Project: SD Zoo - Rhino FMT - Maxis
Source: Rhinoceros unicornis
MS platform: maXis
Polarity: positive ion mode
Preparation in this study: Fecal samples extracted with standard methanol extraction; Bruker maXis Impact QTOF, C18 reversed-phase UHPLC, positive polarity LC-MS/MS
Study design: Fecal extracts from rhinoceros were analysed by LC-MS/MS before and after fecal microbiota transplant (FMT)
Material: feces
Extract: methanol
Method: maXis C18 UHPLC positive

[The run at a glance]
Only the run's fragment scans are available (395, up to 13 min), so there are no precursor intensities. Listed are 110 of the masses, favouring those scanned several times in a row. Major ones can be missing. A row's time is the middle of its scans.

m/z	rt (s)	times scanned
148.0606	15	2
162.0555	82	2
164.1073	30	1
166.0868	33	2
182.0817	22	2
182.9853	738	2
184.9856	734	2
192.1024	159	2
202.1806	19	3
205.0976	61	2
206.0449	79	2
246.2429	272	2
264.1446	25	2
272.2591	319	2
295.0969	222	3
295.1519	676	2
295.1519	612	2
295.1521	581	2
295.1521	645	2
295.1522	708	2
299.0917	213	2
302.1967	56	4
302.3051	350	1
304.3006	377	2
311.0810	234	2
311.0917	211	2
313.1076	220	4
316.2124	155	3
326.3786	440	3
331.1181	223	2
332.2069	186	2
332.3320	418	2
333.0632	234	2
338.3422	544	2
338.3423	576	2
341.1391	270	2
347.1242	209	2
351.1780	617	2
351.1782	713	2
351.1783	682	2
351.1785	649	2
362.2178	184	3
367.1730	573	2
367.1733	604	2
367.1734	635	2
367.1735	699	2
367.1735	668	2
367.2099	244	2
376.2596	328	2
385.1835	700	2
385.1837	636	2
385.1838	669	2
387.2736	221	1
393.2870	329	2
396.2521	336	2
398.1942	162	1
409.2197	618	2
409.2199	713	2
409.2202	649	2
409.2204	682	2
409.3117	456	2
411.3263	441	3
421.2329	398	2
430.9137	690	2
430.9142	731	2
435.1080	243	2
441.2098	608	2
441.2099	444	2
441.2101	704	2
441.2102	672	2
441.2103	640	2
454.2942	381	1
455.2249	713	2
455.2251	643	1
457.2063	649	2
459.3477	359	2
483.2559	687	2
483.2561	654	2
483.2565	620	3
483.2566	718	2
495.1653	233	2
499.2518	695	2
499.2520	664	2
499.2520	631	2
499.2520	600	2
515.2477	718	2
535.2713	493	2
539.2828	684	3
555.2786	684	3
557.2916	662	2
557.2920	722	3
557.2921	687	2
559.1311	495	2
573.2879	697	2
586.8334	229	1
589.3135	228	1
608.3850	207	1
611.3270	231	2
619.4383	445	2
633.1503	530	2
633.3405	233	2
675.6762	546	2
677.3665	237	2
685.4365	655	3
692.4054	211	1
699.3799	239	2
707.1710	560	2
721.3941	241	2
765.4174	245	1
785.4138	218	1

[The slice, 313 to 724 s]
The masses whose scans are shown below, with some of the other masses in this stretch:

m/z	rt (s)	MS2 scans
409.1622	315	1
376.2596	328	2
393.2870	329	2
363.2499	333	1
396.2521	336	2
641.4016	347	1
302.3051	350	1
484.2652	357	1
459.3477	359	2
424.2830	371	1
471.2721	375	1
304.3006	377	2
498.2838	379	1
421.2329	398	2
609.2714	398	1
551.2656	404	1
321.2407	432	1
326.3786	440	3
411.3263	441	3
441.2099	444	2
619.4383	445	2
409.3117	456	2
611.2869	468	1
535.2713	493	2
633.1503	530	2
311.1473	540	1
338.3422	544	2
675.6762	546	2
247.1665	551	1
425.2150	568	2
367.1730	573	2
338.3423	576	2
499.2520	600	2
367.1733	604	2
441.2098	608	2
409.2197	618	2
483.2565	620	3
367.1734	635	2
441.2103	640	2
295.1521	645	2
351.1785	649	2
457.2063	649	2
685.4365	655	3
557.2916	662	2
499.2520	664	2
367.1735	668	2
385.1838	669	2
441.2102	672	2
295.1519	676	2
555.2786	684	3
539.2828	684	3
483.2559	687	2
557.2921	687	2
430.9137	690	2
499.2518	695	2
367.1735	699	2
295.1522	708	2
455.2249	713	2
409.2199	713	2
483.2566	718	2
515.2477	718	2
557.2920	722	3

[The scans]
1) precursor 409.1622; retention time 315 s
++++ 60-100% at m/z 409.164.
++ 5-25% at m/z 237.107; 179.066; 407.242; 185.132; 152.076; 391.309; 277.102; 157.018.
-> Ion formula probably C22H26NaO6+. A better scan would help confirm this.

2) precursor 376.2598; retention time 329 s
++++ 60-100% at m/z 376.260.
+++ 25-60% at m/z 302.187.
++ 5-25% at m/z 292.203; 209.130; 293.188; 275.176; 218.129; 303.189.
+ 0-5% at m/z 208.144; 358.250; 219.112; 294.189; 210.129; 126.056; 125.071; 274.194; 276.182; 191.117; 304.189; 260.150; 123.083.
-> Likely CC(C)(C)C(=O)Nc1cc(NC(=O)C(C)(C)C)cc(NC(=O)C(C)(C)C)c1 (C21H33N3O3, [M+H]+).
Structure candidates for C21H33N3O3 [M+H]+, most likely first:
CC(C)(C)C(=O)Nc1cc(NC(=O)C(C)(C)C)cc(NC(=O)C(C)(C)C)c1, p=71%
something else, p=29%
Annotated peaks:
125.071 C6H9N2O+
126.056 C6H8NO2+
208.144 C11H18N3O+ (C10H16O2 lost)
209.130 C11H17N2O2+ (C10H17NO lost)
218.129 C12H16N3O+ (C9H18O2 lost)
219.112 C12H15N2O2+ (C9H19NO lost)
274.194 C16H24N3O+ (C5H10O2 lost)
275.176 C16H23N2O2+ (C5H11NO lost)
292.203 C16H26N3O2+ (C5H8O lost)
302.187 C17H24N3O2+ (C4H10O lost)
358.250 C21H32N3O2+ (H2O lost)
376.260 C21H34N3O3+ (precursor)

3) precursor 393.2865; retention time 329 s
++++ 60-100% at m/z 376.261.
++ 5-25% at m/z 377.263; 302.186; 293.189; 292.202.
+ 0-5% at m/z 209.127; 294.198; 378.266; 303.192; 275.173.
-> Appears at about the same time as scan 2, and together they fit one molecule, C21H33N3O3, as [M+H]+ there and [M+NH4]+ here. Tentatively CC(C)(C)C(=O)Nc1cc(NC(=O)C(C)(C)C)cc(NC(=O)C(C)(C)C)c1 (C21H33N3O3, [M+NH4]+).
Structure candidates for C21H33N3O3 [M+NH4]+, most likely first:
CC(C)(C)C(=O)Nc1cc(NC(=O)C(C)(C)C)cc(NC(=O)C(C)(C)C)c1, p=67%
N-[3,5-bis(2-methylbutanoylamino)phenyl]-2-methylbutanamide, CCC(C)C(=O)Nc1cc(NC(=O)C(C)CC)cc(NC(=O)C(C)CC)c1, p=5%
something else, p=28%
Annotated peaks:
292.202 C16H26N3O2+ (C5H11NO lost)
293.189 C16H25N2O3+ (C5H12N2 lost)
376.261 C21H34N3O3+ (NH3 lost)

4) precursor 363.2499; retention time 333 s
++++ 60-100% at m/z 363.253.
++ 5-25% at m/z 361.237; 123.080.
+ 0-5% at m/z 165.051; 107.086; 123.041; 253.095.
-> Ion formula probably C20H36NaO4+. A better scan would help confirm this.

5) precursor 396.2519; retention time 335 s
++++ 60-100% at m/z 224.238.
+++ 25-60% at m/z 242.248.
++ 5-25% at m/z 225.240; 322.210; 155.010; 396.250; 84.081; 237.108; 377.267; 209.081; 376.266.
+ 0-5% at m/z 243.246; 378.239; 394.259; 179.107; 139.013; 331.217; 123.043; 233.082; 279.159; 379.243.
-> Ion C18H39NO6P+, likely [M+H]+ of C18H38NO6P; structure open.
Annotated peaks:
84.081 C5H10N+
155.010 C3H8O5P+
224.238 C15H30N+ (C3H9O6P lost)
242.248 C15H32NO+ (C3H7O5P lost)
396.250 C18H39NO6P+ (precursor)

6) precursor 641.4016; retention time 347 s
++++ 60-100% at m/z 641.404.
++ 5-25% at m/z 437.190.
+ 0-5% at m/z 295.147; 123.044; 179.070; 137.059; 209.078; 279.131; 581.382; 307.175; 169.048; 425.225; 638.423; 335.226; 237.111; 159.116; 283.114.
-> Ion formula probably C36H58NaO8+. A better scan would help confirm this.
Annotated peaks:
209.078 C9H14NaO4+
307.175 C14H27O7+
335.226 C20H31O4+
581.382 C34H54NaO6+ (C2H4O2 lost)
641.404 C36H58NaO8+ (precursor)

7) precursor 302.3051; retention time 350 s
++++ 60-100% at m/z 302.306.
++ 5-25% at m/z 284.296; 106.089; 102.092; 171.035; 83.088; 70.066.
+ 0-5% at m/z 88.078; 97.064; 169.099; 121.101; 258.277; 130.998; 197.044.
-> Ion C18H40NO2+, likely [M+H]+ of C18H39NO2; structure open.

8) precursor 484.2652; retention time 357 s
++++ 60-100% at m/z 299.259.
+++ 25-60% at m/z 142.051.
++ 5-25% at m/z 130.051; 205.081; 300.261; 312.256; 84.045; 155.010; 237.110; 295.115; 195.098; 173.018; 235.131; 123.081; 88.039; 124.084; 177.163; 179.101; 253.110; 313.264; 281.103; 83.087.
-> A weak lead: LPS 15:0, C21H42NO9P, [M+H]+.
Annotated peaks:
83.087 C6H11+
84.045 C4H6NO+
88.039 C3H6NO2+
123.081 C8H11O+
130.051 C5H8NO3+
142.051 C6H8NO3+
155.010 C3H8O5P+
177.163 C13H21+
253.110 C13H17O5+
299.259 C18H35O3+ (C3H8NO6P lost)
312.256 C18H34NO3+ (C3H9O6P lost)

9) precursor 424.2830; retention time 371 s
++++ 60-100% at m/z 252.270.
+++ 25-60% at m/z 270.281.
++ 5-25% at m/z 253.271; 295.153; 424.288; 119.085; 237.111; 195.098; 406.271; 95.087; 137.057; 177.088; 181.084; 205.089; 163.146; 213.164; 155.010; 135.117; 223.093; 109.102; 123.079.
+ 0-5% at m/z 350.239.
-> A weak lead: LPE O-15:1, C20H42NO6P, [M+H]+.
Annotated peaks:
95.087 C7H11+
109.102 C8H13+
119.085 C9H11+
123.079 C8H11O+
135.117 C10H15+
155.010 C3H8O5P+
213.164 C16H21+
252.270 C17H34N+ (C3H9O6P lost)
270.281 C17H36NO+ (C3H7O5P lost)
406.271 C20H41NO5P+ (H2O lost)
424.288 C20H43NO6P+ (precursor)

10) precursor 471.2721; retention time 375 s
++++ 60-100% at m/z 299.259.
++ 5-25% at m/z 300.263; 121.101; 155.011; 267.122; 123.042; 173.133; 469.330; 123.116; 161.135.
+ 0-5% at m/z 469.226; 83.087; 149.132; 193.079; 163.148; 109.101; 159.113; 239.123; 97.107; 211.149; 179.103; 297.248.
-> Likely the lipid LPG 15:0 (C21H43O9P, [M+H]+).
Annotated peaks:
83.087 C6H11+
121.101 C9H13+
123.116 C9H15+
149.132 C11H17+
155.011 C3H8O5P+
163.148 C12H19+
173.133 C13H17+
299.259 C18H35O3+ (C3H9O6P lost)

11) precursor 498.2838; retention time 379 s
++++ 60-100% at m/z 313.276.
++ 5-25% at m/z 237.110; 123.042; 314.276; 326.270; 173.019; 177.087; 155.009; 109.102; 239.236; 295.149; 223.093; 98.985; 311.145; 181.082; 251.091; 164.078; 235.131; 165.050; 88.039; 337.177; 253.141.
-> A weak lead: LPS 16:0, C22H44NO9P, [M+H]+.
Annotated peaks:
88.039 C3H6NO2+
98.985 H4O4P+
109.102 C8H13+
239.236 C16H31O+
251.091 C13H15O5+
313.276 C19H37O3+ (C3H8NO6P lost)
326.270 C19H36NO3+ (C3H9O6P lost)
337.177 C15H30O6P+ (C7H15NO3 lost)

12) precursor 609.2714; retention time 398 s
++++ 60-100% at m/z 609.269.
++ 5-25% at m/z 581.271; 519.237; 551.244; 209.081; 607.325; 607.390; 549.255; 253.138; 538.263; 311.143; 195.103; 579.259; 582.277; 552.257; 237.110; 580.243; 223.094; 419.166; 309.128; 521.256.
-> Tentatively CC=C1C(=Cc2[nH]c(C=c3[nH]c(=CC4=NC(=O)C(CC)=C4C)c(C)c3CCC(=O)O)c(CCC(=O)O)c2C)N=C(O)C1C (C33H38N4O6, [M+Na]+).
Annotated peaks:
195.103 C11H15O3+
253.138 C9H21N2O6+
538.263 C32H37NNaO5+ (CHN3O lost)
579.259 C32H36N4NaO5+ (CH2O lost)
580.243 C32H35N3NaO6+ (CH3N lost)
581.271 C32H38N4NaO5+ (CO lost)
609.269 C33H38N4NaO6+ (precursor)

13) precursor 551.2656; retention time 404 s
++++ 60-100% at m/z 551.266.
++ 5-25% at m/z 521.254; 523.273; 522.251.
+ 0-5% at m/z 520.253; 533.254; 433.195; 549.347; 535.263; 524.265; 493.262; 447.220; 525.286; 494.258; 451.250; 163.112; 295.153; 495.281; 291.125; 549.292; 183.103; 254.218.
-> Ion formula probably C30H40NaO8+. A better scan would help confirm this.
Annotated peaks:
183.103 C10H15O3+
291.125 C16H19O5+
433.195 C25H30NaO5+ (C5H10O3 lost)
447.220 C28H31O5+
521.254 C29H38NaO7+ (CH2O lost)
523.273 C29H40NaO7+ (CO lost)
533.254 C30H38NaO7+ (H2O lost)
551.266 C30H40NaO8+ (precursor)

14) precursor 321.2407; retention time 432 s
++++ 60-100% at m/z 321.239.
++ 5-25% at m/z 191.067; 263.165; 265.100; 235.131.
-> Ion formula probably C18H34NaO3+. A better scan would help confirm this.

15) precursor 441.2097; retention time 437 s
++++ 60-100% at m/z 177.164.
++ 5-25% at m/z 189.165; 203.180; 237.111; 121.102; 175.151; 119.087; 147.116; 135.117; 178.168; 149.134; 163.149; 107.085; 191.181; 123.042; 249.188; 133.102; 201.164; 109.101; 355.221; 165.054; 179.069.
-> Ion formula probably C22H33O9+. This spectrum alone may not be enough to confirm it.
Annotated peaks:
107.085 C8H11+
109.101 C8H13+
119.087 C9H11+
121.102 C9H13+
133.102 C10H13+
135.117 C10H15+
147.116 C11H15+
149.134 C11H17+
163.149 C12H19+
165.054 C9H9O3+
177.164 C13H21+
179.069 C10H11O3+
189.165 C14H21+
191.181 C14H23+
201.164 C15H21+
203.180 C15H23+
237.111 C13H17O4+
249.188 C16H25O2+ (C6H8O7 lost)

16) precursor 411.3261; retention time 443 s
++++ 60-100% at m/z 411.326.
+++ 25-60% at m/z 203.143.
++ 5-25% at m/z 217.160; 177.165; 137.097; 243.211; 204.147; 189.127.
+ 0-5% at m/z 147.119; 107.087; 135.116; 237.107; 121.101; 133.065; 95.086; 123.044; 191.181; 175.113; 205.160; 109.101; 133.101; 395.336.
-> Ion C28H43O2+, likely [M+H]+ of C28H42O2; structure open.
Structure candidates for C28H42O2 [M+H]+, most likely first:
CC1C(O)CCC2(C)C1CCC1(C)C2CC=C2C3=C(CCC(C)(C)C3=O)CCC21C (in silico), p=9%
CC1C(O)CCC2(C)C1CCC1(C)C2CC=C2C3=C(CCC(C)(C)C3)C(=O)CC21C (in silico), p=3%
something else, p=88%
Annotated peaks:
95.086 C7H11+
107.087 C8H11+
109.101 C8H13+
121.101 C9H13+
133.065 C9H9O+
133.101 C10H13+
135.116 C10H15+
137.097 C9H13O+
147.119 C11H15+
175.113 C12H15O+
177.165 C13H21+
189.127 C13H17O+
191.181 C14H23+
203.143 C14H19O+
205.160 C14H21O+
217.160 C15H21O+ (C13H22O lost)
243.211 C18H27+ (C10H16O2 lost)
411.326 C28H43O2+ (precursor)

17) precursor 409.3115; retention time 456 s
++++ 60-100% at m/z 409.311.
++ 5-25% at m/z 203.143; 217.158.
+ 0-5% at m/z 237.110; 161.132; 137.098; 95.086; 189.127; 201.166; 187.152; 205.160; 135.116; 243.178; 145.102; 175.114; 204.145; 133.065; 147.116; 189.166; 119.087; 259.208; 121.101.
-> Ion C28H41O2+, likely [M+H]+ of C28H40O2; structure open. A better scan would help confirm this.
Structure candidates for C28H40O2 [M+H]+, most likely first:
CC1CC(=O)CC2(C)C1CCC1(C)C2CC=C2C3=C(CCC(C)(C)C3=O)CCC21C, p=16%
CC1(C)CC(=O)C2=C(C1)C1=CCC3C(C)(CCC4C(C)(C)C(=O)CCC43C)C1CC2, p=9%
something else, p=75%
Annotated peaks:
95.086 C7H11+
119.087 C9H11+
121.101 C9H13+
133.065 C9H9O+
135.116 C10H15+
137.098 C9H13O+
145.102 C11H13+
147.116 C11H15+
161.132 C12H17+
189.127 C13H17O+
189.166 C14H21+
201.166 C15H21+
203.143 C14H19O+
205.160 C14H21O+
217.158 C15H21O+ (C13H20O lost)
259.208 C18H27O+ (C10H14O lost)
409.311 C28H41O2+ (precursor)

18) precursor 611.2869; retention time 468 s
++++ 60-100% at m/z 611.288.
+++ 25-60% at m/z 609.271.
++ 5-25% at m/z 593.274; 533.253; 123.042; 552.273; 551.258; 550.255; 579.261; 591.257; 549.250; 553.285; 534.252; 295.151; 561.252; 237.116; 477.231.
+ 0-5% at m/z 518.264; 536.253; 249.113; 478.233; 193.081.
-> Ion C35H39N4O6+, likely [M+H]+ of C35H38N4O6; structure open. Likely class: Tetrapyrroles and derivatives.
Structure candidates for C35H38N4O6 [M+H]+, most likely first:
CCc1c2[nH]c(c1C)C=C1NC(=C3c4[nH]c(c(C)c4C(=O)C3C(=O)OC)C=c3[nH]c(c(C=O)c3CC)=C2)C(CCC(=O)O)C1C, p=22%
C=Cc1c2[nH]c(c1C=O)C=C1NC(C3=c4[nH]c(c(C)c4=C(O)C3C(=O)OC)C=c3[nH]c(c(C)c3CC)=C2)C(CCC(=O)O)C1C, p=8%
something else, p=70%
Annotated peaks:
193.081 C6H13N2O5+
295.151 C23H19+
518.264 C30H36N3O5+ (C5H3NO lost)
533.253 C33H33N4O3+ (C2H6O3 lost)
536.253 C33H34N3O4+ (C2H5NO2 lost)
549.250 C33H33N4O4+ (C2H6O2 lost)
551.258 C34H35N2O5+ (CH4N2O lost)
553.285 C33H37N4O4+ (C2H2O2 lost)
561.252 C34H33N4O4+
579.261 C34H35N4O5+ (CH4O lost)
593.274 C35H37N4O5+ (H2O lost)
611.288 C35H39N4O6+ (precursor)

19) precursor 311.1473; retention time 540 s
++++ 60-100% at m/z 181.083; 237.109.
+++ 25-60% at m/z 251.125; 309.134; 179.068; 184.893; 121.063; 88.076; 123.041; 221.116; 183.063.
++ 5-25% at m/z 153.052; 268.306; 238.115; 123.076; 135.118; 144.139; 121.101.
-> Ion formula probably C14H24NaO6+. A better scan would help confirm this.
Annotated peaks:
121.063 C6H10NaO+ (C8H14O5 lost)
135.118 C10H15+ (C4H9NaO6 lost)
153.052 C6H10NaO3+ (C8H14O3 lost)
179.068 C8H12NaO3+ (C6H12O3 lost)
181.083 C8H14NaO3+ (C6H10O3 lost)
183.063 C7H12NaO4+ (C7H12O2 lost)
237.109 C11H18NaO4+ (C3H6O2 lost)
251.125 C12H20NaO4+ (C2H4O2 lost)

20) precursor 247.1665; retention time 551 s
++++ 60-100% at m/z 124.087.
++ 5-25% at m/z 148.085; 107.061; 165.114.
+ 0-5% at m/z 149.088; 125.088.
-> Ion formula probably C12H19N6+.
Annotated peaks:
107.061 C6H7N2+ (C6H12N4 lost)
124.087 C6H10N3+ (C6H9N3 lost)
165.114 C8H13N4+ (C4H6N2 lost)

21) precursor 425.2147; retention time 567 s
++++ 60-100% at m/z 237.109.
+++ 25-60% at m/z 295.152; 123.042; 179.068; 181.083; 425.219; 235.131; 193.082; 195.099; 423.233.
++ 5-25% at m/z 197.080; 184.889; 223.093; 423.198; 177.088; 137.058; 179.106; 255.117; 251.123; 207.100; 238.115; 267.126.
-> Ion C20H34NaO8+, likely [M+Na]+ of C20H34O8; structure open.
Annotated peaks:
137.058 C6H10NaO2+
177.088 C9H14NaO2+
179.068 C8H12NaO3+
181.083 C8H14NaO3+
193.082 C9H14NaO3+
195.099 C9H16NaO3+
223.093 C10H16NaO4+
237.109 C11H18NaO4+ (C9H16O4 lost)
267.126 C14H19O5+
425.219 C20H34NaO8+ (precursor)

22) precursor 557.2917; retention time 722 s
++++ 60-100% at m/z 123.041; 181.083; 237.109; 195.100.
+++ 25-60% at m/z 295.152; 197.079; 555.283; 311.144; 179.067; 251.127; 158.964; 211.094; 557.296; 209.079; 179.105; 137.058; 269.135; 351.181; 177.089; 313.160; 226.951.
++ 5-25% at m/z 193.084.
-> Candidate ion formulas, none certain: C26H46NaO11+, score 0.10.

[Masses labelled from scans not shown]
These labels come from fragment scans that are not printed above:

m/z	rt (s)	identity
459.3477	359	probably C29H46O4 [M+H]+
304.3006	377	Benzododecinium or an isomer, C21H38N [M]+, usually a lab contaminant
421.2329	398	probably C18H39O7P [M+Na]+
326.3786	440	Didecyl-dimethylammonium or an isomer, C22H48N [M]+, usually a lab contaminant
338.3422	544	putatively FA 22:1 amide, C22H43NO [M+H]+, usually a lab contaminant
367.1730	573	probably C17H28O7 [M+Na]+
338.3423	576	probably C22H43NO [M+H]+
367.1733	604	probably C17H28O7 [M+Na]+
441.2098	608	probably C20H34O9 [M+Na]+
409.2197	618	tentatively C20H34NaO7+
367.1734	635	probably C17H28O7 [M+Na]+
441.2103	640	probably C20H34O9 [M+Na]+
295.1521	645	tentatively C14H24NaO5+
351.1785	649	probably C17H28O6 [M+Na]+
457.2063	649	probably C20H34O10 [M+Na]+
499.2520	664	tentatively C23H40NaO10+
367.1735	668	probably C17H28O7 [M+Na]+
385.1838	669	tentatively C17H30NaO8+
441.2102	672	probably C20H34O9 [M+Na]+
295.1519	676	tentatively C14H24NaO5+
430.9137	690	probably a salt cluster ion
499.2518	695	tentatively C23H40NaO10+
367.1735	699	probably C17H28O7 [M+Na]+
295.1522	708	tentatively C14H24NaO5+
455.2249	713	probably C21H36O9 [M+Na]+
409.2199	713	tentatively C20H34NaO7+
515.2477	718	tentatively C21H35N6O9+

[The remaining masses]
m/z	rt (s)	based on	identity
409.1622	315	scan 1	tentatively C22H26NaO6+
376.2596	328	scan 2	likely CC(C)(C)C(=O)Nc1cc(NC(=O)C(C)(C)C)cc(NC(=O)C(C)(C)C)c1, C21H33N3O3 [M+H]+, usually a lab contaminant
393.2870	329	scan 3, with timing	probably [M+NH4]+ of the molecule that gives 376.2596 (C21H33N3O3), usually a lab contaminant
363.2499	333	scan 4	tentatively C20H36NaO4+
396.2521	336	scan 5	probably C18H38NO6P [M+H]+
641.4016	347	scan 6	tentatively C36H58NaO8+
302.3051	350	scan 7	probably C18H39NO2 [M+H]+
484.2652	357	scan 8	tentatively LPS 15:0, C21H42NO9P [M+H]+
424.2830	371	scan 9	tentatively LPE O-15:1, C20H42NO6P [M+H]+
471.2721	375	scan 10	likely LPG 15:0, C21H43O9P [M+H]+
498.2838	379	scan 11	tentatively LPS 16:0, C22H44NO9P [M+H]+
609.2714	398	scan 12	tentatively CC=C1C(=Cc2[nH]c(C=c3[nH]c(=CC4=NC(=O)C(CC)=C4C)c(C)c3CCC(=O)O)c(CCC(=O)O)c2C)N=C(O)C1C, C33H38N4O6 [M+Na]+
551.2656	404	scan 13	tentatively C30H40NaO8+
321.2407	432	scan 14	tentatively C18H34NaO3+
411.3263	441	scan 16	probably C28H42O2 [M+H]+
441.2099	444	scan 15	tentatively C22H33O9+
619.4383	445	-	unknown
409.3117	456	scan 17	probably C28H40O2 [M+H]+
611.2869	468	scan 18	probably C35H38N4O6 [M+H]+
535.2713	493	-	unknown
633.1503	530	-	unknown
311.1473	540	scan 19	tentatively C14H24NaO6+
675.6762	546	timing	probably [2M+H]+ of the molecule that gives 338.3422 (putatively FA 22:1 amide), usually a lab contaminant
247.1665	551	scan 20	tentatively C12H19N6+
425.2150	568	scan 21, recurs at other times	probably C20H34O8 [M+Na]+ (perhaps background, or a peak's tail)
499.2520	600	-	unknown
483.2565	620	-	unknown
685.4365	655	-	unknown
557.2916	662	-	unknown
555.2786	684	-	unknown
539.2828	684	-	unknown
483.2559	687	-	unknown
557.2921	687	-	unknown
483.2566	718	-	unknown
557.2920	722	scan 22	unknown

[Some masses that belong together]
- At 328 s, 2 masses probably come from one molecule, likely CC(C)(C)C(=O)Nc1cc(NC(=O)C(C)(C)C)cc(NC(=O)C(C)(C)C)c1 (C21H33N3O3), usually a lab contaminant: 376.2596 [M+H]+ and 393.2870 [M+NH4]+.
- At 544 s, 2 masses probably come from one molecule, putatively FA 22:1 amide (C22H43NO), usually a lab contaminant: 338.3422 [M+H]+ and 675.6762 [2M+H]+.